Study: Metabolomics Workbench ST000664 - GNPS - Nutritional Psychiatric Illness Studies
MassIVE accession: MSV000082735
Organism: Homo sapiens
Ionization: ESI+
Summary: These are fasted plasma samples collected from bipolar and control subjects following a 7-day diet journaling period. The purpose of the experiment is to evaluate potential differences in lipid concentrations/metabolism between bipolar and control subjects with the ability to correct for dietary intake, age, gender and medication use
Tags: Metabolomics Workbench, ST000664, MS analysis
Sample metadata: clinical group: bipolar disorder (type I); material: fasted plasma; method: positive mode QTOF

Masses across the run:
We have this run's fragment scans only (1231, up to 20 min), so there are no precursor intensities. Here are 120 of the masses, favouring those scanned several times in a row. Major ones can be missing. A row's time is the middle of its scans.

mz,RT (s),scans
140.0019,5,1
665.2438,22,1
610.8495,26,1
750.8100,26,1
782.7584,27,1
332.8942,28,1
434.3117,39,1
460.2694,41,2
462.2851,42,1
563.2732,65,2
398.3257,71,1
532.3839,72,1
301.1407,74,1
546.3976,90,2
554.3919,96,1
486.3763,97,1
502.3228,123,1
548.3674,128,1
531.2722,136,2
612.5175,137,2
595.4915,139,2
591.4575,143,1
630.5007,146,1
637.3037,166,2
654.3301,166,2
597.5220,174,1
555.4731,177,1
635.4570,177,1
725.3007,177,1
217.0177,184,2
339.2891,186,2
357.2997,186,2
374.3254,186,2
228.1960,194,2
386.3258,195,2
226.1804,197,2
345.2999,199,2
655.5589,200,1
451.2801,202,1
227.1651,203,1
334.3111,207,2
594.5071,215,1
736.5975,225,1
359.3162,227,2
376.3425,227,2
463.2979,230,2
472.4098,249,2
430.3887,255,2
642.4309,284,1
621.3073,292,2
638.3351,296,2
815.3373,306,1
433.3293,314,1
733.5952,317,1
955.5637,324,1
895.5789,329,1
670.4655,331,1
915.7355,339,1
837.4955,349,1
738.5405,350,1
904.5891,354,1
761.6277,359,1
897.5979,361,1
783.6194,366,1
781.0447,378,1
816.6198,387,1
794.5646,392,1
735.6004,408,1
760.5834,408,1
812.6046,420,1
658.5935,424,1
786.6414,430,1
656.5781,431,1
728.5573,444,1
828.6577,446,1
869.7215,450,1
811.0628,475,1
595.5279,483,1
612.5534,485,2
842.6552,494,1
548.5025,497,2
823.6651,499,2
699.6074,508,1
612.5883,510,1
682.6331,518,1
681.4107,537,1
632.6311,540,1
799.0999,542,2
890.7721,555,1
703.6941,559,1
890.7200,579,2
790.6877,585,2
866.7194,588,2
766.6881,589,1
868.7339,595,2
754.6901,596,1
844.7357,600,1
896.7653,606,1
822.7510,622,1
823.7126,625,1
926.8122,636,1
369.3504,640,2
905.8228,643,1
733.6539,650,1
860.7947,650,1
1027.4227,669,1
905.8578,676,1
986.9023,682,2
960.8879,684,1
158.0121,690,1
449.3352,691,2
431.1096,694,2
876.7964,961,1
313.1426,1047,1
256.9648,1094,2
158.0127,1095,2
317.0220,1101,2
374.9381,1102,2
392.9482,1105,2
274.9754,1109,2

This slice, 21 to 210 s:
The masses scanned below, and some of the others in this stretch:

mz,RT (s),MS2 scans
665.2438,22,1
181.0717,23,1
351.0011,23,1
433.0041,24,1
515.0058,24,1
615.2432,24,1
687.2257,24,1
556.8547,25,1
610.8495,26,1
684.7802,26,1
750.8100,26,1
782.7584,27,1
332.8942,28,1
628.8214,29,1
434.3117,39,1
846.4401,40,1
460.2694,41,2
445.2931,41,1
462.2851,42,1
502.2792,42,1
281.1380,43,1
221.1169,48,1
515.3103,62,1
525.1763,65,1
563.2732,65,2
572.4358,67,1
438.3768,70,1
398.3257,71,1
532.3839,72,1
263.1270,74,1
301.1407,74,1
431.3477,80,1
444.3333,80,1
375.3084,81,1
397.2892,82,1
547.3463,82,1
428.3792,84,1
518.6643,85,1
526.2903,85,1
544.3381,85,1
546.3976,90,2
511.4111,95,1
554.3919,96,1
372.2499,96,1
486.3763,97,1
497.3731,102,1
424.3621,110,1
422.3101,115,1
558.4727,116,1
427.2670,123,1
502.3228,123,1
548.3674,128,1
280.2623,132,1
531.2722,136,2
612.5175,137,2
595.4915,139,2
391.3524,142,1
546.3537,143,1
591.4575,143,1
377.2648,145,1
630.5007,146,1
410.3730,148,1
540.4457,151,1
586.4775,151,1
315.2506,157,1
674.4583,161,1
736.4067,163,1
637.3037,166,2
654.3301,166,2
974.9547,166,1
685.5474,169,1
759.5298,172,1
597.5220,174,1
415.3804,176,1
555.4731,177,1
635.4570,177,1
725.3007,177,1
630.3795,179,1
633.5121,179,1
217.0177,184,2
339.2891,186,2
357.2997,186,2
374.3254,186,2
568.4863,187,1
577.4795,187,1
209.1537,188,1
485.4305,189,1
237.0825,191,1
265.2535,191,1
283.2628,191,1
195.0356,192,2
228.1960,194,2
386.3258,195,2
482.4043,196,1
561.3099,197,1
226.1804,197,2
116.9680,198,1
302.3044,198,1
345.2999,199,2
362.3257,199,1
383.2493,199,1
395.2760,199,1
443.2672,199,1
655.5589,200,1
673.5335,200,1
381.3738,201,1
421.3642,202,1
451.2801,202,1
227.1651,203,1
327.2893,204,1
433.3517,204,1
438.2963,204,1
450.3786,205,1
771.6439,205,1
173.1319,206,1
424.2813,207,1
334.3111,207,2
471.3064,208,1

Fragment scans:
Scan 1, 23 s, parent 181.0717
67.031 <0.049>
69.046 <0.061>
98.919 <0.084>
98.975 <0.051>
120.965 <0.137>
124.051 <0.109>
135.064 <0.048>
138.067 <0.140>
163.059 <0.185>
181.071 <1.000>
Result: Ion C7H9N4O2+, likely [M+H]+ of C7H8N4O2; structure open.

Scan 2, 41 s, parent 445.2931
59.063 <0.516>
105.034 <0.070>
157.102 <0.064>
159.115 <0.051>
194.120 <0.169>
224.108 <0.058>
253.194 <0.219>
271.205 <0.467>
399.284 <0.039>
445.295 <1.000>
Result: Ion formula probably C27H41O5+. The call may need more than this one scan.

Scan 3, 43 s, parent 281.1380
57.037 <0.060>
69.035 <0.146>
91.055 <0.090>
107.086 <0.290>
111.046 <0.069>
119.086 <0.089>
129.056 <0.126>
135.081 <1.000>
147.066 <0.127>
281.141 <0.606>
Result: Ion formula C15H21O5+; adduct and structure open. Confidence 1.00.
Candidates for C15H22O6 [M+H-H2O]+, with the chance of each: Cc1ccc(C2OC(CO)C(O)C(C(O)CO)O2)cc1C, p=18% | Cc1ccc(C2OCC(O)C(C(O)C(O)CO)O2)cc1C, p=8% | none of these, p=74%
Peak assignments: m/z 69.035 C4H5O+ | m/z 91.055 C7H7+ | m/z 107.086 C8H11+ | m/z 111.046 C6H7O2+ | m/z 119.086 C9H11+ | m/z 129.056 C6H9O3+ | m/z 135.081 C9H11O+ | m/z 147.066 C6H11O4+ | m/z 281.141 precursor

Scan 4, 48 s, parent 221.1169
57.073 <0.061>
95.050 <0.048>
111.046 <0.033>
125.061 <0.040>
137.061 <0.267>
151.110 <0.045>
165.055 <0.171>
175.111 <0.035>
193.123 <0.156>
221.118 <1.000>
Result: Ion formula C13H17O3+; adduct and structure open. Confidence 1.00.
Peak assignments: m/z 95.050 C6H7O+ | m/z 111.046 C6H7O2+ | m/z 125.061 C7H9O2+ loss of C6H8O | m/z 137.061 C8H9O2+ loss of C5H8O | m/z 165.055 C9H9O3+ loss of C4H8 | m/z 193.123 C12H17O2+ loss of CO | m/z 221.118 precursor

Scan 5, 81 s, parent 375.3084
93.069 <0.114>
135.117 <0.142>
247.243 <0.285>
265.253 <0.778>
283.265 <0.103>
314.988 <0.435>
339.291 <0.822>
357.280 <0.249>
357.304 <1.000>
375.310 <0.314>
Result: Tentatively the lipid MG 18:0;O (C21H42O5, [M+H]+). Confidence 0.66.
Peak assignments: m/z 93.069 C7H9+ | m/z 135.117 C10H15+ | m/z 247.243 C18H31+ | m/z 265.253 C18H33O+ | m/z 283.265 C18H35O2+ loss of C3H8O3 | m/z 339.291 C21H39O3+ loss of 2 H2O | m/z 357.304 C21H41O4+ loss of H2O | m/z 375.310 precursor

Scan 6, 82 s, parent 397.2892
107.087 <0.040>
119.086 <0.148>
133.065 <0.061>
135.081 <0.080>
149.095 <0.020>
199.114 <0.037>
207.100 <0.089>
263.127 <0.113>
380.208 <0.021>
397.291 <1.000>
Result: Comes out with scan 5, and the two masses fit one molecule, C21H42O5, as [M+H]+ there and [M+Na]+ here. From this scan alone: Small ions: 119.086 C9H11+, 107.087 C8H11+.

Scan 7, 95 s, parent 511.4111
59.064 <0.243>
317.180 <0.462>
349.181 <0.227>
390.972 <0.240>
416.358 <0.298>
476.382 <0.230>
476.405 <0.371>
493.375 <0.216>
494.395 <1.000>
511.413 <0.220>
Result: Unassigned.

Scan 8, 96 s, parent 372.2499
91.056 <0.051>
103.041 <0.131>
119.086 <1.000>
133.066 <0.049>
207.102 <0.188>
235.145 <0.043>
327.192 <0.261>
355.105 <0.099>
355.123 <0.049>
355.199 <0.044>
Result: Small ions: 119.086 C9H11+, 91.056 C7H7+.

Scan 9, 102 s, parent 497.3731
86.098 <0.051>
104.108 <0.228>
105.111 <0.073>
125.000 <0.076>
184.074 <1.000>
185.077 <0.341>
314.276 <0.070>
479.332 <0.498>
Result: Small ions: 104.108 C5H14NO+, 86.098 C5H12N+. Often a marker: 104.108 (choline); isomers are possible.

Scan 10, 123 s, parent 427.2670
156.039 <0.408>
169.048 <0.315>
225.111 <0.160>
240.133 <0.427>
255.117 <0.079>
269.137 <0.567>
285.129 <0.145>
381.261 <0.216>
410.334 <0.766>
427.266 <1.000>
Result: Ion formula probably C21H40NaO7+. This scan alone may not settle the call. Confidence 0.68.
Peak assignments: m/z 169.048 C6H10NaO4+ | m/z 225.111 C10H18NaO4+ | m/z 269.137 C12H22NaO5+ | m/z 381.261 C20H38NaO5+ loss of CH2O2 | m/z 427.266 precursor

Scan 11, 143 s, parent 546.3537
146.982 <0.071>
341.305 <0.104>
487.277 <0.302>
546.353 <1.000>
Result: Ion formula probably C26H54NNaO7P+. This scan alone may not settle the call.

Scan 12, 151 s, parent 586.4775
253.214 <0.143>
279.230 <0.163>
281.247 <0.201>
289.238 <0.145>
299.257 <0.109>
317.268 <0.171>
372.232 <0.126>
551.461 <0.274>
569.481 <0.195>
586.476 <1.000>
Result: Ion formula probably C30H66NO9+. The selected precursor is its M+2 isotope peak.

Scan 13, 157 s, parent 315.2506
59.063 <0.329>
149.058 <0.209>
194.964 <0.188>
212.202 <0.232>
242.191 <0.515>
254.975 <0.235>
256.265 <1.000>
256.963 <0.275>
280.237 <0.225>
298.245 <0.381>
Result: Ion formula C18H35O4+; adduct and structure open. This scan alone may not settle the call.

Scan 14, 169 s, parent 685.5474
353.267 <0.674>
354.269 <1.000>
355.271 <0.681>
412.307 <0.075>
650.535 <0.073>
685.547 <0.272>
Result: Candidate ion formulas, none certain: C37H73N4O7+ 0.09.

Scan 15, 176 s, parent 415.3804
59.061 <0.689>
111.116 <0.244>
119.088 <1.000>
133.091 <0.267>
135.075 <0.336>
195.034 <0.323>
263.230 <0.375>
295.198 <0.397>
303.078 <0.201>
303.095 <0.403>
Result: Small ions: 111.116 C8H15+, 59.061 C2H7N2+.

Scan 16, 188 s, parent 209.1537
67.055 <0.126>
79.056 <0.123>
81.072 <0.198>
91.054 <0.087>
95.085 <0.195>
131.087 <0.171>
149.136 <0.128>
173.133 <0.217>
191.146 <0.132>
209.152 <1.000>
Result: Mass differences fit H2O to 191.146, 2 H2O to 173.133. Small ions: 67.055 C5H7+.

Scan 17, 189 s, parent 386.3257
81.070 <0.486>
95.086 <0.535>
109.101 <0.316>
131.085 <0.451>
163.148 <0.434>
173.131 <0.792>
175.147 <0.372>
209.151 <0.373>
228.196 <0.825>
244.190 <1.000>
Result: Ion formula probably C22H44NO4+. Another ion of the same compound would help confirm this. Confidence 0.63.
Peak assignments: m/z 81.070 C6H9+ | m/z 95.086 C7H11+ | m/z 109.101 C8H13+ | m/z 131.085 C10H11+ | m/z 163.148 C12H19+ | m/z 175.147 C13H19+ | m/z 228.196 C13H26NO2+ | m/z 244.190 C13H26NO3+

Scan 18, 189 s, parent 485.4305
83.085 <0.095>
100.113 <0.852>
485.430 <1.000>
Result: Ion formula probably C28H57N2O4+. Confidence 0.59.
Peak assignments: m/z 83.085 C6H11+ | m/z 100.113 C6H14N+ | m/z 485.430 precursor

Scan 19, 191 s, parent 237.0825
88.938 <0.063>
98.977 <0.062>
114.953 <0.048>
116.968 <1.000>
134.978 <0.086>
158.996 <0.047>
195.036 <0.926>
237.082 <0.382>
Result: Reads as inorganic or metal-containing ion. Confidence 0.93.

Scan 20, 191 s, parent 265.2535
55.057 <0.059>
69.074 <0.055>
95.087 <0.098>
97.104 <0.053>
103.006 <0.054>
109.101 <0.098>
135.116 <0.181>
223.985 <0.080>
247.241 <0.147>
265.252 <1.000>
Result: Ion formula probably C18H33O+. Possibly formed in the source. Confidence 0.90.
Peak assignments: m/z 95.087 C7H11+ | m/z 109.101 C8H13+ | m/z 135.116 C10H15+ | m/z 247.241 C18H31+ loss of H2O | m/z 265.252 precursor

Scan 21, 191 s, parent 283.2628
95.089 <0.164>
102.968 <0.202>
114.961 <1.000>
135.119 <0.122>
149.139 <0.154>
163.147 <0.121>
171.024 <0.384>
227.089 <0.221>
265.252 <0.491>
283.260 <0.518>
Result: Not annotated.

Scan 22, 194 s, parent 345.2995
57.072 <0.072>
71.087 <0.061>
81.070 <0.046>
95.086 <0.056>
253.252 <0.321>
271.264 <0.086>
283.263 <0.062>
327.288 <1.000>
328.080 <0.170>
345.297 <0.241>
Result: Tentatively the lipid MG 17:0 (C20H40O4, [M+H]+). Confidence 0.62.
Peak assignments: m/z 81.070 C6H9+ | m/z 95.086 C7H11+ | m/z 253.252 C17H33O+ loss of C3H8O3 | m/z 271.264 C17H35O2+ loss of C3H6O2 | m/z 283.263 C18H35O2+ loss of C2H6O2 | m/z 327.288 C20H39O3+ loss of H2O | m/z 345.297 precursor

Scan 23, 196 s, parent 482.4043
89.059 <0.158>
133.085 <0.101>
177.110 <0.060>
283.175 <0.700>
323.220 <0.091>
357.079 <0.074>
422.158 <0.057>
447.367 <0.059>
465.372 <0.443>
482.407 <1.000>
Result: Ion C25H56NO7+, likely [M+NH4]+ of C25H52O7; structure open. This scan alone may not settle the call. Confidence 0.89.
Candidates for C25H52O7 [M+NH4]+, with the chance of each: CCCCCCCCCCCCCOCCOCCOCCOCCOCCOCCO, p=21% | CCCCCCCCCCCC(C)OCCOCCOCCOCCOCCOCCO (in silico), p=7% | none of these, p=72%
Peak assignments: m/z 283.175 C12H27O7+ | m/z 447.367 C25H51O6+ loss of H2O + NH3 | m/z 482.407 precursor

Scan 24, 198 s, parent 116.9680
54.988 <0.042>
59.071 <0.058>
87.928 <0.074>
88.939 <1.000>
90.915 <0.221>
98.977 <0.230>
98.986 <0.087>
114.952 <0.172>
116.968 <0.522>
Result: Reads as inorganic or metal-containing ion. Confidence 0.80.

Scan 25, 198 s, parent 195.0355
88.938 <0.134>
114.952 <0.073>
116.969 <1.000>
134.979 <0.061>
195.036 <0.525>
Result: Reads as inorganic or metal-containing ion. Confidence 0.80.

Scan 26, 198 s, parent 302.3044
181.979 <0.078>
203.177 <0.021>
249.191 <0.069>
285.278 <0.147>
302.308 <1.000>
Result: Ion formula C18H40NO2+; adduct and structure open.

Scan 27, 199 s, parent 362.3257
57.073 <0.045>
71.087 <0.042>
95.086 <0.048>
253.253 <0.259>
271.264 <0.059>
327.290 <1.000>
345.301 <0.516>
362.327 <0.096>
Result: Appears at about the same time as scan 22, and together they fit one molecule, C20H40O4, as [M+H]+ there and [M+NH4]+ here. Probably MG 17:0, C20H40O4, as [M+NH4]+. Confidence 0.83.
Peak assignments: m/z 71.087 C5H11+ | m/z 95.086 C7H11+ | m/z 253.253 C17H33O+ | m/z 271.264 C17H35O2+ loss of C3H9NO2 | m/z 327.290 C20H39O3+ loss of H2O + NH3 | m/z 345.301 C20H41O4+ loss of NH3 | m/z 362.327 precursor

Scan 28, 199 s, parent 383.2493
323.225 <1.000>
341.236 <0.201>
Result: Candidate ion formulas, none certain: C20H35N2O5+ 0.09.

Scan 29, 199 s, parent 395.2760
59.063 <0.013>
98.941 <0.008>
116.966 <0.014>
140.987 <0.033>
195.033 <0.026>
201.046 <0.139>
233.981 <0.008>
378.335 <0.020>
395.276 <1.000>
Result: Ion formula C21H40NaO5+; adduct and structure open. Another ion of the same compound would help confirm this.

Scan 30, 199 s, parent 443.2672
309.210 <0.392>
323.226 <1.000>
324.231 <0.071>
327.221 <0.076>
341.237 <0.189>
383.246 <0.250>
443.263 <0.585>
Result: Candidate ion formulas, none certain: C20H45O6P2+ 0.10.

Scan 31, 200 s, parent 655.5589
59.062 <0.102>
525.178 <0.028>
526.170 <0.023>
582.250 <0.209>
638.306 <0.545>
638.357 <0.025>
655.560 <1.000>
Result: Ion formula probably C38H75N2O6+. Another ion of the same compound would help confirm this.

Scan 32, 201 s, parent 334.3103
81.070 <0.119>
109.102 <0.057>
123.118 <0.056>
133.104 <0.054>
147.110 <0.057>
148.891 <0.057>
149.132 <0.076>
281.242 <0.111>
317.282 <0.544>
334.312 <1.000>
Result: Ion formula probably C22H40NO+.

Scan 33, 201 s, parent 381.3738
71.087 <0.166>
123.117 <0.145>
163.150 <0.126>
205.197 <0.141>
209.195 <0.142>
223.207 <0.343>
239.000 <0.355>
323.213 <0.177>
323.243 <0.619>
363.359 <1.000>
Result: Small ions: 163.150 C12H19+, 71.087 C5H11+.

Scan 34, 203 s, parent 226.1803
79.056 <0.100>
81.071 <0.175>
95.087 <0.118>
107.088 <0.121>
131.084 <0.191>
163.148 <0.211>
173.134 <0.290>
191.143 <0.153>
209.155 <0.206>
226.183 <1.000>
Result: Ion formula C13H24NO2+; adduct and structure open. Confidence 0.99.
Peak assignments: m/z 79.056 C6H7+ | m/z 81.071 C6H9+ | m/z 95.087 C7H11+ | m/z 163.148 C12H19+ loss of CH5NO2 | m/z 173.134 C13H17+ loss of 2 H2O + NH3 | m/z 191.143 C13H19O+ loss of H2O + NH3 | m/z 209.155 C13H21O2+ loss of NH3 | m/z 226.183 precursor

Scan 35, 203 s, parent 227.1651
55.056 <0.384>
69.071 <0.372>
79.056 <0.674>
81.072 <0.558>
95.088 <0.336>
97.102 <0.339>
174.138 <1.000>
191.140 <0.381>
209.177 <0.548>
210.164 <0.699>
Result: Ion formula probably C13H23O3+. This scan alone may not settle the call.

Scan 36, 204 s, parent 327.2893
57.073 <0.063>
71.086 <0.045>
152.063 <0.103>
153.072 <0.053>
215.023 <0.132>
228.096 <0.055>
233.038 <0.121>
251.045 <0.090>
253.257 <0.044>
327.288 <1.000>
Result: Small ions: 71.086 C5H11+.

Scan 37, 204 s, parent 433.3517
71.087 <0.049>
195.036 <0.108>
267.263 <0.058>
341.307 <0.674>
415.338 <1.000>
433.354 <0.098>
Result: Ion formula C24H49O6+; adduct and structure open. Another ion of the same compound would help confirm this.

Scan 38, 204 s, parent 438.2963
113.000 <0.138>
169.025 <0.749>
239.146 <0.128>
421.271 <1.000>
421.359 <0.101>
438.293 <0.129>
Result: Ion formula probably C21H45NO6P+. The call may need more than this one scan. Confidence 0.65.
Peak assignments: m/z 113.000 CH6O4P+ | m/z 421.271 C21H42O6P+ loss of NH3

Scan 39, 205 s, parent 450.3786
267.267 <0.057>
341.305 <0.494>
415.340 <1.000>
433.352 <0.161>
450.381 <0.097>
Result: Tentatively 3-(2,3-Dihydroxypropoxy)-2-hydroxypropyl stearate, CCCCCCCCCCCCCCCCCC(=O)OCC(O)COCC(O)CO or a related isomer (C24H48O6, [M+NH4]+). Confidence 0.65. Likely class: Glycerolipids.
Peak assignments: m/z 341.305 C21H41O3+ | m/z 415.340 C24H47O5+ loss of H2O + NH3 | m/z 433.352 C24H49O6+ loss of NH3 | m/z 450.381 precursor

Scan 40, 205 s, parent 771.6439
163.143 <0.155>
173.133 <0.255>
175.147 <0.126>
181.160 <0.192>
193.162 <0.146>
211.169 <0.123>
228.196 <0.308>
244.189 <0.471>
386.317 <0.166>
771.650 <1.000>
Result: Small ions: 173.133 C13H17+, 163.143 C7H19N2O2+.

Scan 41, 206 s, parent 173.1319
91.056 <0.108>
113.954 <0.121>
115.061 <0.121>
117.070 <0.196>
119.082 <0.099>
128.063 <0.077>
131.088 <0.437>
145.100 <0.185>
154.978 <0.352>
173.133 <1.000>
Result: Ion formula C13H17+; adduct and structure open. This scan alone may not settle the call.

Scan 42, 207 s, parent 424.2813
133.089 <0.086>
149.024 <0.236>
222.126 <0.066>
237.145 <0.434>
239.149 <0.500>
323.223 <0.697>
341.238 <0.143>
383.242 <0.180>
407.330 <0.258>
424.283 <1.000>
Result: Candidate ion formulas, none certain: C22H38N3O5+ 0.11.

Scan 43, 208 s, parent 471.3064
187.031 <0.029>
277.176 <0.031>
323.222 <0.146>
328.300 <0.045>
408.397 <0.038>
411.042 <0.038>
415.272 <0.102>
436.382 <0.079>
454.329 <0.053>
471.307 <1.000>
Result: Appears at about the same time as scan 39, and the two masses fit one molecule, C24H48O6, as [M+NH4]+ there and [M+K]+ here. The ion is then C24H48KO6+.

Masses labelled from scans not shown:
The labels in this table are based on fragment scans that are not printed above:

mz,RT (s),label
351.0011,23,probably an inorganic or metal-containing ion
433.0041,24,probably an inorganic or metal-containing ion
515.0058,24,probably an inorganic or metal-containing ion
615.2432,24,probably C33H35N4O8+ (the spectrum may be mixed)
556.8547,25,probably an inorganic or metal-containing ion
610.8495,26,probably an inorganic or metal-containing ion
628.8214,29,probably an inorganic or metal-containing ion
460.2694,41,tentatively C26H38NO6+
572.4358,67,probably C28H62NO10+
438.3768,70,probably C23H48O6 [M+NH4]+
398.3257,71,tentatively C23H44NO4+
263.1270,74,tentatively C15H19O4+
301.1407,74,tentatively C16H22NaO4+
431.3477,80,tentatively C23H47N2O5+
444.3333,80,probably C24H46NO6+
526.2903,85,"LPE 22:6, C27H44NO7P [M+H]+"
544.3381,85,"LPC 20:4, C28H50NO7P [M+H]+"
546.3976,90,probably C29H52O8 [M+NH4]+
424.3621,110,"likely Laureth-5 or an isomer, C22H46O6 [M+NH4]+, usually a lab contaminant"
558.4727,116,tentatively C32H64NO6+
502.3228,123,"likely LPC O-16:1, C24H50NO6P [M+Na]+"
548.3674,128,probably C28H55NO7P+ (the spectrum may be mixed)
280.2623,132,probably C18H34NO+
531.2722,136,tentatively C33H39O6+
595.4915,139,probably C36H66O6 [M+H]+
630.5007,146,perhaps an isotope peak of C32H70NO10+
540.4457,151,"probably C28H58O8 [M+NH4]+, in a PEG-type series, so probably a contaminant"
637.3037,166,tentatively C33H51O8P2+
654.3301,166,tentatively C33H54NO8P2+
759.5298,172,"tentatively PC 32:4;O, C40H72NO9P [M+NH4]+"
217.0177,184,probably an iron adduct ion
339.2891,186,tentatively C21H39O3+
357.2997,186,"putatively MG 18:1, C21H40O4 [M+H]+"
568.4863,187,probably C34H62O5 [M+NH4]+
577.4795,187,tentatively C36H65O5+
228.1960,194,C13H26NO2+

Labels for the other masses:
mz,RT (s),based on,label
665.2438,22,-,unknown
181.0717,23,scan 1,probably C7H8N4O2 [M+H]+
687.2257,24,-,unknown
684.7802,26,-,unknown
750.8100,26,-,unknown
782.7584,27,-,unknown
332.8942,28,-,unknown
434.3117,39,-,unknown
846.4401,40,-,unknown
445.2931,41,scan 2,tentatively C27H41O5+
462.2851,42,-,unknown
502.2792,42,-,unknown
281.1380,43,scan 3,C15H21O5+
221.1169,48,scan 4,C13H17O3+
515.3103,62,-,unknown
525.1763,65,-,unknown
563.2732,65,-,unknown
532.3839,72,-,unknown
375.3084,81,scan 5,"tentatively MG 18:0;O, C21H42O5 [M+H]+"
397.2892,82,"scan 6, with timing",probably [M+Na]+ of the molecule that gives 375.3084 (tentatively MG 18:0;O)
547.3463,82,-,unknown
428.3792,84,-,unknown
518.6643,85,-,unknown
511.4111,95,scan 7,unknown
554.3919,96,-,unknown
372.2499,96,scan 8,unknown
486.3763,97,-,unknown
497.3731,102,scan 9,unknown
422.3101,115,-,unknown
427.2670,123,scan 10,tentatively C21H40NaO7+
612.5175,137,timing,probably [M+NH4]+ of the molecule that gives 595.4915 (C36H66O6)
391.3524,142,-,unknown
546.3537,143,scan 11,tentatively C26H54NNaO7P+
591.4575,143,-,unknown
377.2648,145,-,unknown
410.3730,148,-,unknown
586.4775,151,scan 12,perhaps an isotope peak of C30H66NO9+
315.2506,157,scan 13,probably C18H35O4+
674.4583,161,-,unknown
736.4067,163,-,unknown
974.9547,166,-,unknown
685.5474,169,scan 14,unknown
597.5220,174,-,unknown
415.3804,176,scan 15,unknown
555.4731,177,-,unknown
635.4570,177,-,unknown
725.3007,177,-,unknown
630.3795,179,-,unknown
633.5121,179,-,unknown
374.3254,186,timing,probably [M+NH4]+ of the molecule that gives 357.2997 (putatively MG 18:1)
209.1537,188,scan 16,unknown
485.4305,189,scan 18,tentatively C28H57N2O4+
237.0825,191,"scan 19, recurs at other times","probably an inorganic or metal-containing ion (perhaps background, or a peak's tail)"
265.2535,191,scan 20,tentatively C18H33O+
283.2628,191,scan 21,unknown
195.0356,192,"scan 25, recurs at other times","probably an inorganic or metal-containing ion (perhaps background, or a peak's tail)"
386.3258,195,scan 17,tentatively C22H44NO4+
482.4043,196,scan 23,probably C25H52O7 [M+NH4]+
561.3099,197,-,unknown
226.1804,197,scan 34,C13H24NO2+
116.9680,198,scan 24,probably an inorganic or metal-containing ion
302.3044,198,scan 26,probably C18H40NO2+
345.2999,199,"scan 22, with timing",probably [M+H]+ of the molecule that gives 362.3257 (likely MG 17:0)
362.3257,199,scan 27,"likely MG 17:0, C20H40O4 [M+NH4]+"
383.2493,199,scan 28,unknown
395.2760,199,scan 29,probably C21H40NaO5+
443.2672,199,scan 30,unknown
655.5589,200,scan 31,tentatively C38H75N2O6+
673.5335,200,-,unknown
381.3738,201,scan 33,unknown
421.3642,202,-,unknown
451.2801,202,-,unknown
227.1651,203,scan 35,tentatively C13H23O3+
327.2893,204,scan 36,unknown
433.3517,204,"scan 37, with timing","probably [M+H]+ of the molecule that gives 450.3786 (C24H48O6), usually a lab contaminant"
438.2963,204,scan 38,tentatively C21H45NO6P+
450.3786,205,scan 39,"tentatively 3-(2,3-Dihydroxypropoxy)-2-hydroxypropyl stearate or an isomer, C24H48O6 [M+NH4]+, usually a lab contaminant"
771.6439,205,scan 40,unknown
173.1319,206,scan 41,probably C13H17+
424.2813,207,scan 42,unknown
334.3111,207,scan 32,tentatively C22H40NO+
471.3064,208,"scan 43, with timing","probably [M+K]+ of the molecule that gives 450.3786 (C24H48O6), usually a lab contaminant"

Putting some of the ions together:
- At 81 s, 2 masses probably come from one molecule, tentatively MG 18:0;O (C21H42O5): 375.3084 [M+H]+ and 397.2892 [M+Na]+.
- At 139 s, 2 masses probably come from one molecule, C36H66O6: 595.4915 [M+H]+ and 612.5175 [M+NH4]+.
- At 186 s, 2 masses probably come from one molecule, putatively MG 18:1 (C21H40O4): 357.2997 [M+H]+ and 374.3254 [M+NH4]+.
- At 199 s, 2 masses probably come from one molecule, likely MG 17:0 (C20H40O4): 362.3257 [M+NH4]+ and 345.2999 [M+H]+.
- At 205 s, 3 masses probably come from one molecule, tentatively 3-(2,3-Dihydroxypropoxy)-2-hydroxypropyl stearate or an isomer (C24H48O6), usually a lab contaminant: 450.3786 [M+NH4]+, 433.3517 [M+H]+ and 471.3064 [M+K]+.